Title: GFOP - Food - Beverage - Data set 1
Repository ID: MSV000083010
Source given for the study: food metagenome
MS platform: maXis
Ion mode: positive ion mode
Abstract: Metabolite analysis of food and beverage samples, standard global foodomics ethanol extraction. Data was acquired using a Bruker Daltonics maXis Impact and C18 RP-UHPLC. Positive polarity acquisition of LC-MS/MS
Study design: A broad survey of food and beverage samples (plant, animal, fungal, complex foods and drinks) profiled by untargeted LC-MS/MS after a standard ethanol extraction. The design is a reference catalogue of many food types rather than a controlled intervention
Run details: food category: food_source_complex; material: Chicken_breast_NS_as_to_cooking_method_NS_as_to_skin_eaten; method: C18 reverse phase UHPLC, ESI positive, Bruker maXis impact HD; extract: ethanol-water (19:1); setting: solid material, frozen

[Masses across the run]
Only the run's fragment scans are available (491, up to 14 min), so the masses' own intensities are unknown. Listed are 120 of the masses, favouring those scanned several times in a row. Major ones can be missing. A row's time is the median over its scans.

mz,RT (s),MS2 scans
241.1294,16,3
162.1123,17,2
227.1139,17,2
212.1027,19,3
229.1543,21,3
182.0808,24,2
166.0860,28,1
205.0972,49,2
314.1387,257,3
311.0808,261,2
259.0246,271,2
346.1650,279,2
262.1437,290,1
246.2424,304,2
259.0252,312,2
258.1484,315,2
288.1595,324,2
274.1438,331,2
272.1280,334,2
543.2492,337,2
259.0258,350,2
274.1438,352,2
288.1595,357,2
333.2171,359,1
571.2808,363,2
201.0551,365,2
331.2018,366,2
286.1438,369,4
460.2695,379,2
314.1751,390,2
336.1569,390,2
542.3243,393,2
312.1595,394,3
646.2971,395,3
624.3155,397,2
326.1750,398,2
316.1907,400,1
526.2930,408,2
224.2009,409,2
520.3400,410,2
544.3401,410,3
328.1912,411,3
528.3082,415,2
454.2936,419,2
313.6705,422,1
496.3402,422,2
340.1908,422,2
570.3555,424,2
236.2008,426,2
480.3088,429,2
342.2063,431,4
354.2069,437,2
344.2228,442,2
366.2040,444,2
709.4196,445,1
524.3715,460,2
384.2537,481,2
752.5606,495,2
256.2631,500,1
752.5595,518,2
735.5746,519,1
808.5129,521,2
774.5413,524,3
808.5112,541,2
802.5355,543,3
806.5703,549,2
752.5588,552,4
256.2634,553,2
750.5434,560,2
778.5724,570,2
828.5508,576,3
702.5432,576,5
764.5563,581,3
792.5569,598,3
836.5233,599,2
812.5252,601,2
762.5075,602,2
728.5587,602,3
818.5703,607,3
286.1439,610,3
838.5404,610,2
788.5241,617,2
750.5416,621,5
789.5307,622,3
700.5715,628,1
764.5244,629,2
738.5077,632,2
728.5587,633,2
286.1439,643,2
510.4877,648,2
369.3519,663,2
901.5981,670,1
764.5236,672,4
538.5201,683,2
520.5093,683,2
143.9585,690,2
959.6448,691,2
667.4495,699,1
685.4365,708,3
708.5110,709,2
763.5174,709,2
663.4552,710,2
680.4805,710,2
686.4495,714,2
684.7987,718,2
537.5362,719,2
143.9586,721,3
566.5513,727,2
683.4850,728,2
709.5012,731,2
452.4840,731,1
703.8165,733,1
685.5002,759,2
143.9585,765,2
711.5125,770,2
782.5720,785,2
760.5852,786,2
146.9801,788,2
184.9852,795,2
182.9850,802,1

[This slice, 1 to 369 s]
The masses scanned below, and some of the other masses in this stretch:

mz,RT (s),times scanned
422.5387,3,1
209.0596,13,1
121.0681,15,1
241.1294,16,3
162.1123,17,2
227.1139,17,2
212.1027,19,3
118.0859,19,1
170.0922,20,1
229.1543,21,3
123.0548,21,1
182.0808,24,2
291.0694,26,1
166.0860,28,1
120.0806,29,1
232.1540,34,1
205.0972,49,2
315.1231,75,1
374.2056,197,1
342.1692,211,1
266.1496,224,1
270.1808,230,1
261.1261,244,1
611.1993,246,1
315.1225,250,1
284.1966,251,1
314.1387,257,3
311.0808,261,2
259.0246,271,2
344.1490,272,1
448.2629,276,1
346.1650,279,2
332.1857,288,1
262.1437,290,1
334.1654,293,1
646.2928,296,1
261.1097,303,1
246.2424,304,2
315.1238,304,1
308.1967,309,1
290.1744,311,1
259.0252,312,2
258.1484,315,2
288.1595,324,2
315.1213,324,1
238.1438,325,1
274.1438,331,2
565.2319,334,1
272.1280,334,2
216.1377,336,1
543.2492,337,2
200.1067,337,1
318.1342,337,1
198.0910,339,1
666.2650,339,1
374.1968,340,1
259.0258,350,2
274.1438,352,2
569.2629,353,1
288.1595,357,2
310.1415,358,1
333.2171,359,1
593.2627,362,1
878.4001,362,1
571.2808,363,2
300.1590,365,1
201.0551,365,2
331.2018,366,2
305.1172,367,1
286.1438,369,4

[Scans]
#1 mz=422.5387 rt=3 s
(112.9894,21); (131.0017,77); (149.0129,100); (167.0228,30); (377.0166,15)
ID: Likely inorganic or metal-containing ion. This scan alone may not settle the call.

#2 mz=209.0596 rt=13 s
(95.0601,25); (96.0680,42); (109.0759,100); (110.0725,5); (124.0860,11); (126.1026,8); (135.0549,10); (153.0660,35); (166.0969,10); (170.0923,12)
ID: By mass alone: 95.0601 C5H7N2+. No formula scored well. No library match.

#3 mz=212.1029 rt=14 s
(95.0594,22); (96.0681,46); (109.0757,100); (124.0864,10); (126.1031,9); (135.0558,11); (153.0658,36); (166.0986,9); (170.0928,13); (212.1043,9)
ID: [M+H]+ of C9H13N3O3, probably N-Acetyl-3-methylhistidine, CC(=O)NC(Cc1cncn1C)C(=O)O. Likely class: Carboxylic acids and derivatives.
Peak formulas, by exact mass:
  212.1043 precursor
  170.0928 C7H12N3O2+ loss of C2H2O
  153.0658 C7H9N2O2+ loss of C2H5NO
  135.0558 C7H7N2O+ loss of C2H7NO2
  126.1031 C6H12N3+ loss of C3H2O3
  124.0864 C6H10N3+ loss of C3H4O3
  109.0757 C6H9N2+
  95.0594 C5H7N2+
Ranked candidates for C9H13N3O3 [M+H]+:
  N-Acetyl-3-methylhistidine, CC(=O)NC(Cc1cncn1C)C(=O)O: 0.78
  N-Acetyl-1-methyl-histidine, CC(=O)NC(Cc1cn(C)cn1)C(=O)O: 0.03
  none of these: 0.19

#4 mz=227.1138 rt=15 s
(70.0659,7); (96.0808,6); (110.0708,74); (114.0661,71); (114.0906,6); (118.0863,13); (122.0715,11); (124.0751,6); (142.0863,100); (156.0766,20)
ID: [M+H]+ of C9H14N4O3, probably Carnosine, NCCC(=O)NC(Cc1cnc[nH]1)C(=O)O. Likely class: Peptidomimetics.
Peak formulas, by exact mass:
  156.0766 C6H10N3O2+ loss of C3H5NO
  142.0863 C7H12NO2+ loss of C2H3N3O
  124.0751 C7H10NO+
  122.0715 C6H8N3+
  118.0863 C5H12NO2+
  114.0906 C6H12NO+
  114.0661 C4H8N3O+
  110.0708 C5H8N3+ histidine immonium
  96.0808 C6H10N+
  70.0659 C4H8N+
Ranked candidates for C9H14N4O3 [M+H]+:
  Carnosine, NCCC(=O)NC(Cc1cnc[nH]1)C(=O)O: 0.85
  none of these: 0.15

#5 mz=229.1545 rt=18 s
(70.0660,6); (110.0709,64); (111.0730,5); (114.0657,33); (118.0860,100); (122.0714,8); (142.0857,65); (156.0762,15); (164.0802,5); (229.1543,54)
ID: [M]+ of C11H21N2O3, probably Tmap, CC(C(=O)N1CCCC1C(=O)[O-])[N+](C)(C)C.
Peak formulas, by exact mass:
  229.1543 precursor
  142.0857 C7H12NO2+ loss of C4H9NO
  118.0860 C5H12NO2+
Ranked candidates for C11H20N2O3 [M]+:
  Tmap, CC(C(=O)N1CCCC1C(=O)[O-])[N+](C)(C)C: 0.74
  none of these: 0.26

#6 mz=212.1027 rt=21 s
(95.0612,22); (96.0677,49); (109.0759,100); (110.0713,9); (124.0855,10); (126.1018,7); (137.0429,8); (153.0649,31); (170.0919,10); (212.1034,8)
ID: [M+H]+ of C9H13N3O3, probably N-Acetyl-3-methylhistidine, CC(=O)NC(Cc1cncn1C)C(=O)O. Likely class: Carboxylic acids and derivatives.
Peak formulas, by exact mass:
  212.1034 precursor
  170.0919 C7H12N3O2+ loss of C2H2O
  153.0649 C7H9N2O2+ loss of C2H5NO
  126.1018 C6H12N3+ loss of C3H2O3
  110.0713 C5H8N3+ histidine immonium
  109.0759 C6H9N2+
  95.0612 C5H7N2+
Ranked candidates for C9H13N3O3 [M+H]+:
  N-Acetyl-3-methylhistidine, CC(=O)NC(Cc1cncn1C)C(=O)O: 0.77
  N-Acetyl-1-methyl-histidine, CC(=O)NC(Cc1cn(C)cn1)C(=O)O: 0.03
  none of these: 0.20

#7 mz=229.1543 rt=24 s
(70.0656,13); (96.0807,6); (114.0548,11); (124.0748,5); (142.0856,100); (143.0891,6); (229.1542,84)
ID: [M]+ of C11H21N2O3; best candidate, uncertain: Tmap, CC(C(=O)N1CCCC1C(=O)[O-])[N+](C)(C)C.
Peak formulas, by exact mass:
  229.1542 precursor
  142.0856 C7H12NO2+ loss of C4H9NO
  124.0748 C7H10NO+
  114.0548 C5H8NO2+
  96.0807 C6H10N+
  70.0656 C4H8N+
Ranked candidates:
  Tmap, CC(C(=O)N1CCCC1C(=O)[O-])[N+](C)(C)C as [M]+: 0.69
  C[N+](C)(C)CCC(=O)N1CCCC1C(=O)O as [M]+ (in silico): 0.03
  none of these: 0.28

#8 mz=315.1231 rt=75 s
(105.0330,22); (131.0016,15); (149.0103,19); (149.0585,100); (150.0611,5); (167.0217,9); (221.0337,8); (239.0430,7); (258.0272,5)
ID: Likely Diethylene glycol dibenzoate, O=C(OCCOCCOC(=O)c1ccccc1)c1ccccc1 or a close isomer (C18H18O5, [M+H]+). This scan alone may not settle the call.
Peak formulas, by exact mass:
  149.0585 C9H9O2+
  105.0330 C7H5O+
Ranked candidates for C18H18O5 [M+H]+:
  Diethylene glycol dibenzoate, O=C(OCCOCCOC(=O)c1ccccc1)c1ccccc1: 0.30
  none of these: 0.70

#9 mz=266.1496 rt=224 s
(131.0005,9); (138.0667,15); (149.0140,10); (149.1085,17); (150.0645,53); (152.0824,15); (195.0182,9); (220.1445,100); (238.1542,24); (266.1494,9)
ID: Neutral losses: CO to 238.1542, CH2O2 to 220.1445. No formula scored well. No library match.

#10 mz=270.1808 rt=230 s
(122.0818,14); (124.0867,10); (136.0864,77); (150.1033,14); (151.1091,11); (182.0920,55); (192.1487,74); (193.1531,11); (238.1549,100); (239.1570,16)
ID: Ion C13H24N3O3+, likely [M+H]+ of C13H23N3O3; structure open.
Peak formulas, by exact mass:
  238.1549 C12H20N3O2+ loss of CH4O
  192.1487 C11H18N3+ loss of C2H6O3
  182.0920 C8H12N3O2+ loss of C5H12O
  151.1091 C8H13N3+•
  150.1033 C10H14O+•
  136.0864 C7H10N3+
  124.0867 C6H10N3+
  122.0818 C4H12NO3+

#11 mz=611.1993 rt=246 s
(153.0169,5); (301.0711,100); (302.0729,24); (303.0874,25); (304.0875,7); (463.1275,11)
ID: Likely Hesperidin, COc1ccc(C2CC(=O)c3c(O)cc(OC4OC(COC5OC(C)C(O)C(O)C5O)C(O)C(O)C4O)cc3O2)cc1O or a close isomer (C28H34O15, [M+H]+). Likely class: Flavonoids.
Peak formulas, by exact mass:
  301.0711 C16H13O6+
  153.0169 C7H5O4+
Ranked candidates for C28H34O15 [M+H]+:
  Hesperidin, COc1ccc(C2CC(=O)c3c(O)cc(OC4OC(COC5OC(C)C(O)C(O)C5O)C(O)C(O)C4O)cc3O2)cc1O: 0.43
  Neohesperidin, COc1ccc(C2CC(=O)c3c(O)cc(OC4OC(CO)C(O)C(O)C4OC4OC(C)C(O)C(O)C4O)cc3O2)cc1O: 0.11
  none of these: 0.46

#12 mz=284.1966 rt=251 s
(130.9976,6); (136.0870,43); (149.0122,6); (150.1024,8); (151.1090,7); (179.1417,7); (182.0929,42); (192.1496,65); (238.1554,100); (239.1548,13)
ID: Ion C14H26N3O3+, likely [M+H]+ of C14H25N3O3; structure open. This scan alone may not settle the call.
Peak formulas, by exact mass:
  238.1554 C12H20N3O2+ loss of C2H6O
  192.1496 C11H18N3+ loss of C3H8O3
  150.1024 C8H12N3+
  136.0870 C7H10N3+

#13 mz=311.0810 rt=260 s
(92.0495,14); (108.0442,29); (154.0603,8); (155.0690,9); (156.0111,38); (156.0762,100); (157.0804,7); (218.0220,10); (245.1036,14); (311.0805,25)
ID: [M+H]+ of C12H14N4O4S, probably Sulfadimethoxine, COc1cc(NS(=O)(=O)c2ccc(N)cc2)nc(OC)n1. Likely class: Benzene and substituted derivatives.
Peak formulas, by exact mass:
  311.0805 precursor
  245.1036 C12H13N4O2+ loss of H2O2S
  218.0220 C6H8N3O4S+ loss of C6H7N
  156.0762 C6H10N3O2+
  156.0111 C6H6NO2S+
  155.0690 C8H11O3+
  154.0603 C6H8N3O2+
  108.0442 C6H6NO+
  92.0495 C6H6N+
Ranked candidates for C12H14N4O4S [M+H]+:
  Sulfadimethoxine, COc1cc(NS(=O)(=O)c2ccc(N)cc2)nc(OC)n1: 0.79
  sulphamoprine, COc1cc(OC)nc(NS(=O)(=O)c2ccc(N)cc2)n1: 0.09
  Sulfadoxine, COc1ncnc(NS(=O)(=O)c2ccc(N)cc2)c1OC: 0.05
  none of these: 0.07

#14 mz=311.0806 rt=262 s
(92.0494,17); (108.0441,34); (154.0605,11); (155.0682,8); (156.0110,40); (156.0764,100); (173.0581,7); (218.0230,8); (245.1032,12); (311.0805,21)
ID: [M+H]+ of C12H14N4O4S, probably Sulfadimethoxine, COc1cc(NS(=O)(=O)c2ccc(N)cc2)nc(OC)n1.
Peak formulas, by exact mass:
  311.0805 precursor
  245.1032 C12H13N4O2+ loss of H2O2S
  218.0230 C6H8N3O4S+ loss of C6H7N
  156.0764 C6H10N3O2+
  156.0110 C6H6NO2S+
  154.0605 C6H8N3O2+
  108.0441 C6H6NO+
  92.0494 C6H6N+
Ranked candidates for C12H14N4O4S [M+H]+:
  Sulfadimethoxine, COc1cc(NS(=O)(=O)c2ccc(N)cc2)nc(OC)n1: 0.79
  sulphamoprine, COc1cc(OC)nc(NS(=O)(=O)c2ccc(N)cc2)n1: 0.09
  Sulfadoxine, COc1ncnc(NS(=O)(=O)c2ccc(N)cc2)c1OC: 0.05
  none of these: 0.07

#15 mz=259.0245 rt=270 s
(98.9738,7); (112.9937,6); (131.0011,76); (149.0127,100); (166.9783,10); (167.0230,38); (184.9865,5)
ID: Likely metal adduct ion.

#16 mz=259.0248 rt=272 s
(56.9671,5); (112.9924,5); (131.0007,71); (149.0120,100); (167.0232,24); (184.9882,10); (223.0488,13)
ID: Likely metal adduct ion.

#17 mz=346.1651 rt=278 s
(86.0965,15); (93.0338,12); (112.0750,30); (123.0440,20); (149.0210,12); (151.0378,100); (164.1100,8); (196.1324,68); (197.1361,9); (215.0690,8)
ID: By mass alone: 123.0440 C7H7O2+, 93.0338 C6H5O+, 86.0965 C5H12N+. Often a marker: 86.0965 (leucine or isoleucine immonium); isomers are possible. No formula scored well. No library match.

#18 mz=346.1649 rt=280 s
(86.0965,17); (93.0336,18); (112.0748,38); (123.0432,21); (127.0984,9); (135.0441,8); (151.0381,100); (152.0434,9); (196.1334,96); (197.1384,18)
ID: Ion C19H24NO5+, likely [M+H]+ of C19H23NO5; structure open.
Peak formulas, by exact mass:
  196.1334 C11H18NO2+
  151.0381 C8H7O3+
  135.0441 C8H7O2+
  123.0432 C7H7O2+
  112.0748 C6H10NO+
  93.0336 C6H5O+
  86.0965 C5H12N+
Ranked candidates for C19H23NO5 [M+H]+:
  O=C(C=CC=CC(O)C(O)c1ccc2c(c1)OCO2)N1CCCCC1 (in silico): 0.17
  none of these: 0.83

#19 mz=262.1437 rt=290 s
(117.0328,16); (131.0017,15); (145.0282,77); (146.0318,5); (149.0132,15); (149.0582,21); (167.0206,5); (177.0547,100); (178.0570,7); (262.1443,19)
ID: Candidate ion formulas, none certain: C15H20NO3+ 0.81. Under C15H20NO3+: assigned ions: 177.0547 C10H9O3+, 145.0282 C9H5O2+, 117.0328 C8H5O+. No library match.

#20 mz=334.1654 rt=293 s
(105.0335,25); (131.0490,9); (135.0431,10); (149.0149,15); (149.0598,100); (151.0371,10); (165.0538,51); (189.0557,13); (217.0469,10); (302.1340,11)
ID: Ion formula C18H24NO5+; adduct and structure open. Likely class: Benzodioxoles. This scan alone may not settle the call.
Peak formulas, by exact mass:
  165.0538 C9H9O3+
  149.0598 C9H9O2+
  135.0431 C8H7O2+
  131.0490 C9H7O+
  105.0335 C7H5O+

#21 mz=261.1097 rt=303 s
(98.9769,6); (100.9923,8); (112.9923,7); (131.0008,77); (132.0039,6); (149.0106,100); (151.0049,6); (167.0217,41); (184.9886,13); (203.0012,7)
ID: Reads as calcium adduct ion (CaC7H22N2O4Na+).

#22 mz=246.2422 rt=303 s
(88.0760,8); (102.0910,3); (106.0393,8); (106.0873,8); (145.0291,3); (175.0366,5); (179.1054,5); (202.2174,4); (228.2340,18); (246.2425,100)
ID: Ion formula C14H32NO2+; adduct and structure open. This scan alone may not settle the call.

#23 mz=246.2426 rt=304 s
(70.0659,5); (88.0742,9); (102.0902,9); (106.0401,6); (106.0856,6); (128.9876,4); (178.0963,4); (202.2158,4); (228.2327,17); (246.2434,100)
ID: Ion formula C14H32NO2+; adduct and structure open. This scan alone may not settle the call.
Peak formulas, by exact mass:
  246.2434 precursor
  228.2327 C14H30NO+ loss of H2O
  202.2158 C12H28NO+ loss of C2H4O

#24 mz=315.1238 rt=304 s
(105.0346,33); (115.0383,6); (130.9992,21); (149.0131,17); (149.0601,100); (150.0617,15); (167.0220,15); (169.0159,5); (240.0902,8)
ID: [M+H]+ of C18H18O5: Diethylene glycol dibenzoate, O=C(OCCOCCOC(=O)c1ccccc1)c1ccccc1, or an isomer much like it.

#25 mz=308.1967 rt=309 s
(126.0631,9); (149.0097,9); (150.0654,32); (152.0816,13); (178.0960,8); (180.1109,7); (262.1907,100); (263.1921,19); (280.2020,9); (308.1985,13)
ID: Ion C16H26N3O3+, likely [M+H]+ of C16H25N3O3; structure open.
Peak formulas, by exact mass:
  308.1985 precursor
  280.2020 C15H26N3O2+ loss of CO
  262.1907 C15H24N3O+ loss of CH2O2
  152.0816 C7H10N3O+
  150.0654 C7H8N3O+

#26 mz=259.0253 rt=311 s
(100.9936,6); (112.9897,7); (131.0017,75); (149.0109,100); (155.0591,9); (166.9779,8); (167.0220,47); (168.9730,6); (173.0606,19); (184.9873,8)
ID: Likely metal adduct ion.

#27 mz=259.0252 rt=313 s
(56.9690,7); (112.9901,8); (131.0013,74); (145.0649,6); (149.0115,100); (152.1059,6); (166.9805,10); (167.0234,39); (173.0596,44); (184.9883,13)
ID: Likely metal adduct ion.

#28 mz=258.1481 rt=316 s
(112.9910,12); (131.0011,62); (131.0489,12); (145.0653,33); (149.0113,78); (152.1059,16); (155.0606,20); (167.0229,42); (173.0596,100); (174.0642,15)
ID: Ion formula C16H20NO2+; adduct and structure open. This scan alone may not settle the call. Some main peaks are unassigned, so the spectrum may be mixed.

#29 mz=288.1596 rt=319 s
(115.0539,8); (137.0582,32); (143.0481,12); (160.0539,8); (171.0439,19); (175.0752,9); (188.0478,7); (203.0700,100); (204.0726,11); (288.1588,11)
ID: Best ion formula, uncertain: C17H22NO3+. This ion alone may not settle the call.
Peak formulas, by exact mass:
  288.1588 precursor
  203.0700 C12H11O3+ loss of C5H11N
  175.0752 C11H11O2+
  171.0439 C11H7O2+
  143.0481 C10H7O+
  115.0539 C9H7+

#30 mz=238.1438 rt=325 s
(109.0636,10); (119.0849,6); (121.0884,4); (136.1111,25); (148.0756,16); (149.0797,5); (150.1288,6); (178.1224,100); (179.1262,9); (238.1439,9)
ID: Ion C13H20NO3+, likely [M+H]+ of C13H19NO3; structure open.
Peak formulas, by exact mass:
  238.1439 precursor
  178.1224 C11H16NO+ loss of C2H4O2
  148.0756 C9H10NO+ loss of C4H10O2
  136.1111 C9H14N+
  119.0849 C9H11+
  109.0636 C7H9O+

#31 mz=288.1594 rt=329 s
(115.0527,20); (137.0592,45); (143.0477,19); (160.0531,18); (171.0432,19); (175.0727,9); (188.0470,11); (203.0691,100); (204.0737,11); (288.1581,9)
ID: Best ion formula, uncertain: C17H22NO3+. This spectrum alone may not be enough to confirm it.
Peak formulas, by exact mass:
  288.1581 precursor
  203.0691 C12H11O3+ loss of C5H11N
  188.0470 C11H8O3+•
  171.0432 C11H7O2+
  137.0592 C8H9O2+

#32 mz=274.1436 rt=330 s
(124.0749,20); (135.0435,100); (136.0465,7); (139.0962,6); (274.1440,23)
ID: [M+H]+ of C16H19NO3, probably Piperamide-C5:1, O=C(C=CCCc1ccc2c(c1)OCO2)N1CCCC1. Likely class: Benzodioxoles.
Peak formulas, by exact mass:
  274.1440 precursor
  135.0435 C8H7O2+ methylenedioxybenzyl or methoxybenzoyl
  124.0749 C7H10NO+
Ranked candidates for C16H19NO3 [M+H]+:
  Piperamide-C5:1, O=C(C=CCCc1ccc2c(c1)OCO2)N1CCCC1: 0.71
  none of these: 0.29

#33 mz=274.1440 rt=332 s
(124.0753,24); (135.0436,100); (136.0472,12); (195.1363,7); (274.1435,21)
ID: Likely Piperlonguminine, CC(C)CNC(=O)C=CC=Cc1ccc2c(c1)OCO2 or a close isomer (C16H19NO3, [M+H]+). Likely class: Benzodioxoles. This scan alone may not settle the call.
Peak formulas, by exact mass:
  274.1435 precursor
  135.0436 C8H7O2+
  124.0753 C7H10NO+
Ranked candidates for C16H19NO3 [M+H]+:
  Piperlonguminine, CC(C)CNC(=O)C=CC=Cc1ccc2c(c1)OCO2: 0.47
  5-(1,3-benzodioxol-5-yl)-N-butan-2-ylpenta-2,4-dienamide, CCC(C)NC(=O)C=CC=Cc1ccc2c(c1)OCO2: 0.04
  none of these: 0.49

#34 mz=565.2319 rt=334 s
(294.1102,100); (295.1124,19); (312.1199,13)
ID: Best ion formula, uncertain: C32H34N2NaO6+.
Peak formulas, by exact mass:
  312.1199 C16H19NNaO4+
  294.1102 C16H17NNaO3+

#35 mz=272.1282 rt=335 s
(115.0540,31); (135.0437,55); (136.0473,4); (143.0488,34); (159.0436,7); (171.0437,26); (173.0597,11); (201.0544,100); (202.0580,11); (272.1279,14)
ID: Neutral formula C16H17NO3 ([M+H]+); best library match Piperyline, SMILES C1CCN(C(=O)C=CC=Cc2ccc3c(c2)OCO3)C1. (Organoheterocyclic compounds > Benzodioxoles).
Peak formulas, by exact mass:
  272.1279 precursor
  201.0544 C12H9O3+ loss of C4H9N
  173.0597 C11H9O2+ loss of C5H9NO
  171.0437 C11H7O2+
  159.0436 C10H7O2+
  143.0488 C10H7O+
  135.0437 C8H7O2+
  115.0540 C9H7+

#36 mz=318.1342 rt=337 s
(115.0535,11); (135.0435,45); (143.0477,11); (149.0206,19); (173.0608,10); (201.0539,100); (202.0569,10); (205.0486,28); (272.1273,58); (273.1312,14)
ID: [M+H]+ of C17H19NO5, probably CC(C)C(NC(=O)C=CC=Cc1ccc2c(c1)OCO2)C(=O)O.
Peak formulas, by exact mass:
  272.1273 C16H18NO3+ loss of CH2O2
  205.0486 C11H9O4+
  201.0539 C12H9O3+
  135.0435 C8H7O2+
  115.0535 C9H7+
Ranked candidates for C17H19NO5 [M+H]+:
  CC(C)C(NC(=O)C=CC=Cc1ccc2c(c1)OCO2)C(=O)O: 0.73
  none of these: 0.27

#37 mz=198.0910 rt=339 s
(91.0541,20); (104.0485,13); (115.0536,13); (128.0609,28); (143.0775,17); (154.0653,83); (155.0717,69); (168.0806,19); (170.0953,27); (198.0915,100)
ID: Best ion formula, uncertain: C13H12NO+. This spectrum alone may not be enough to confirm it.
Peak formulas, by exact mass:
  198.0915 precursor
  170.0953 C12H12N+ loss of CO
  168.0806 C12H10N+ loss of CH2O
  155.0717 C11H9N+•
  154.0653 C11H8N+ loss of C2H4O
  128.0609 C10H8+•
  115.0536 C9H7+ loss of C4H5NO
  104.0485 C7H6N+ loss of C6H6O
  91.0541 C7H7+

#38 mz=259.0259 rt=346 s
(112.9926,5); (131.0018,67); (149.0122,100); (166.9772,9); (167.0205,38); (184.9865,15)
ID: Likely metal adduct ion.

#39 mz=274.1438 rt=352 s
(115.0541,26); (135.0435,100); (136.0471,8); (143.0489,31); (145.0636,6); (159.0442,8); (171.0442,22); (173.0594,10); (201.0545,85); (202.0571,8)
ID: C16H19NO3, seen as [M+H]+. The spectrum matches Piperlonguminine, C(C=Cc1ccc2c(c1)OCO2)=CC(=O)NCC(C)C (MSI level 2). Stereochemistry is not determined. Compound class: Organoheterocyclic compounds / Benzodioxoles.
Peak formulas, by exact mass:
  201.0545 C12H9O3+ loss of C4H11N
  173.0594 C11H9O2+
  171.0442 C11H7O2+
  159.0442 C10H7O2+
  145.0636 C10H9O+
  143.0489 C10H7O+
  135.0435 C8H7O2+
  115.0541 C9H7+

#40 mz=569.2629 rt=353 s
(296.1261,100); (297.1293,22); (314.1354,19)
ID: Comes out with scan 39, and the two masses fit one molecule, C16H19NO3, as [M+H]+ there and [2M+Na]+ here. That would make the ion C32H38N2NaO6+.
Peak formulas, by exact mass:
  314.1354 C16H21NNaO4+

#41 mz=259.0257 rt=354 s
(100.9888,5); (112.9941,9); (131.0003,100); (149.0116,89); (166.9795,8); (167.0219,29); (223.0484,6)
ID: Likely metal adduct ion.

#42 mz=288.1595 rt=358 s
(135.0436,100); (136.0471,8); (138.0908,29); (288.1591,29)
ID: [M+H]+ of Piperanine (C17H21NO3); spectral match. O=C(C=CCCc1ccc2c(c1)OCO2)N1CCCCC1. Compound class: Organoheterocyclic compounds > Benzodioxoles.
Peak formulas, by exact mass:
  288.1591 precursor
  138.0908 C8H12NO+
  135.0436 C8H7O2+ methylenedioxybenzyl or methoxybenzoyl

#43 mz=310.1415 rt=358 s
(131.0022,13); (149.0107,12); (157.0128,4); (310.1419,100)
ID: Comes out with scan 42, and together they fit one molecule, C17H21NO3, as [M+H]+ there and [M+Na]+ here. That would make the ion C17H21NNaO3+.
Peak formulas, by exact mass:
  310.1419 precursor
  157.0128 C7H4NNaO2+•

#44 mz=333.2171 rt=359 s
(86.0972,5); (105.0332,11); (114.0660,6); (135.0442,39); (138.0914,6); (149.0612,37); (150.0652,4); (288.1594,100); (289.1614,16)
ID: Best ion formula, uncertain: C19H29N2O3+.
Peak formulas, by exact mass:
  288.1594 C17H22NO3+ loss of C2H7N
  138.0914 C8H12NO+
  135.0442 C8H7O2+
  105.0332 C7H5O+
  86.0972 C5H12N+

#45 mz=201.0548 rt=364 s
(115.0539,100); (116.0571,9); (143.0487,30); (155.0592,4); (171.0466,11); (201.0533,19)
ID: Best ion formula, uncertain: C12H9O3+. This spectrum alone may not be enough to confirm it.
Peak formulas, by exact mass:
  201.0533 precursor
  143.0487 C10H7O+ loss of C2H2O2
  115.0539 C9H7+ loss of C3H2O3

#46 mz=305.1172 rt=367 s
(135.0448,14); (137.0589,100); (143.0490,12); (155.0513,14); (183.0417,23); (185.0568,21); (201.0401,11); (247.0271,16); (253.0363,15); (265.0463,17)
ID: Best ion formula, uncertain: C20H17O3+. This ion alone may not settle the call. Some main peaks are unassigned, so the spectrum may be mixed.

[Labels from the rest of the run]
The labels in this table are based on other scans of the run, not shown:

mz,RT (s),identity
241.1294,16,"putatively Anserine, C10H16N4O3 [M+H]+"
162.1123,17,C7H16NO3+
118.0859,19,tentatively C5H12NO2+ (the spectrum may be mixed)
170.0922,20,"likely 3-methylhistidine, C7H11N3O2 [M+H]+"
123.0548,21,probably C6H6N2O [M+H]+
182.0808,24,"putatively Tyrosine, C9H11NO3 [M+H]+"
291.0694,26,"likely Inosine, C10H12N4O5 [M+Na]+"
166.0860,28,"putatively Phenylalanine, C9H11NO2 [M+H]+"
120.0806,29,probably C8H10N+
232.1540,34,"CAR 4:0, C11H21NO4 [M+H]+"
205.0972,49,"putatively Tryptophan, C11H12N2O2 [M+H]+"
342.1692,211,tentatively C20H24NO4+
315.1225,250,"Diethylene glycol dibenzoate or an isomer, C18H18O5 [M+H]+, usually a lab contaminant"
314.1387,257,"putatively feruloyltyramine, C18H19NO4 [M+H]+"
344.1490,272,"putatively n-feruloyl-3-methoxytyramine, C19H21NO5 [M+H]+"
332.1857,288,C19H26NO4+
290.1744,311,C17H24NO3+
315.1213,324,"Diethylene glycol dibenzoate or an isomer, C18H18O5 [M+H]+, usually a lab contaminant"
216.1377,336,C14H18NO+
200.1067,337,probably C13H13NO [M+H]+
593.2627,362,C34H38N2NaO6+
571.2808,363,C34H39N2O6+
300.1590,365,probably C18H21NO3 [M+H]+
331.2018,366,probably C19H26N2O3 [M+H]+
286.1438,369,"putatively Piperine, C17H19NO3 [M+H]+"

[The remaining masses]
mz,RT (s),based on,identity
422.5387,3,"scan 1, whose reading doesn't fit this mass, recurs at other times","unassigned (perhaps background, or a peak's tail)"
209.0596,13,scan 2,unassigned
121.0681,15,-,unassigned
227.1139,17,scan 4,"likely Carnosine, C9H14N4O3 [M+H]+"
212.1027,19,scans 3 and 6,"likely N-Acetyl-3-methylhistidine, C9H13N3O3 [M+H]+"
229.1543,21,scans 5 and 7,"likely Tmap, C11H21N2O3 [M]+"
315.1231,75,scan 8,"likely Diethylene glycol dibenzoate or an isomer, C18H18O5 [M+H]+, usually a lab contaminant"
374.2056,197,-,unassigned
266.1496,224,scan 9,unassigned
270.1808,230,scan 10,probably C13H23N3O3 [M+H]+
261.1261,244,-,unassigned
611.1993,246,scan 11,"likely Hesperidin or an isomer, C28H34O15 [M+H]+"
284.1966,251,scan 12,probably C14H25N3O3 [M+H]+
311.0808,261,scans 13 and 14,"likely Sulfadimethoxine, C12H14N4O4S [M+H]+, often an added standard"
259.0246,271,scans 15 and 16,probably a metal adduct ion
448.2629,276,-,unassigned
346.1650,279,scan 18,probably C19H23NO5 [M+H]+
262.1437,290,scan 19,unassigned
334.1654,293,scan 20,probably C18H24NO5+
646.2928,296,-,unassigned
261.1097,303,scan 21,probably a calcium adduct ion
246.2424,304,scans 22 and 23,probably C14H32NO2+
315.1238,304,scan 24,"likely Diethylene glycol dibenzoate or an isomer, C18H18O5 [M+H]+, usually a lab contaminant"
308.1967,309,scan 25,probably C16H25N3O3 [M+H]+
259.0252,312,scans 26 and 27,probably a metal adduct ion
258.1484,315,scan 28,probably C16H20NO2+ (the spectrum may be mixed)
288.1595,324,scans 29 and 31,tentatively C17H22NO3+
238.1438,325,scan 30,probably C13H19NO3 [M+H]+
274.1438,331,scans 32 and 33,"likely Piperamide-C5:1, C16H19NO3 [M+H]+"
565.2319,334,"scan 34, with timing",probably [2M+Na]+ of the molecule that gives 272.1280 (putatively Piperyline)
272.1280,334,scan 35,"putatively Piperyline, C16H17NO3 [M+H]+"
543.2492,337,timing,probably [2M+H]+ of the molecule that gives 272.1280 (putatively Piperyline)
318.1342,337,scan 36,"likely CC(C)C(NC(=O)C=CC=Cc1ccc2c(c1)OCO2)C(=O)O, C17H19NO5 [M+H]+"
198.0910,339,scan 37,tentatively C13H12NO+
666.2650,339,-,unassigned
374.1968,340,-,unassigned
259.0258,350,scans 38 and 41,probably a metal adduct ion
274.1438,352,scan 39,"putatively Piperlonguminine, C16H19NO3 [M+H]+"
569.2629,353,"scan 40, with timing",probably [2M+Na]+ of the molecule that gives 274.1438 (putatively Piperlonguminine)
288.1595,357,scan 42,"putatively Piperanine, C17H21NO3 [M+H]+"
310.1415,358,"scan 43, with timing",probably [M+Na]+ of the molecule that gives 288.1595 (putatively Piperanine)
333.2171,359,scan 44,tentatively C19H29N2O3+
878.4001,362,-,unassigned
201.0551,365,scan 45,tentatively C12H9O3+
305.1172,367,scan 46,tentatively C20H17O3+ (the spectrum may be mixed)

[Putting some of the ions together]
- At 334 s, 3 masses probably come from one molecule, putatively Piperyline (C16H17NO3): 272.1280 [M+H]+, 543.2492 [2M+H]+ and 565.2319 [2M+Na]+.
- At 352 s, 2 masses probably come from one molecule, putatively Piperlonguminine (C16H19NO3): 274.1438 [M+H]+ and 569.2629 [2M+Na]+.
- At 357 s, 2 masses probably come from one molecule, putatively Piperanine (C17H21NO3): 288.1595 [M+H]+ and 310.1415 [M+Na]+.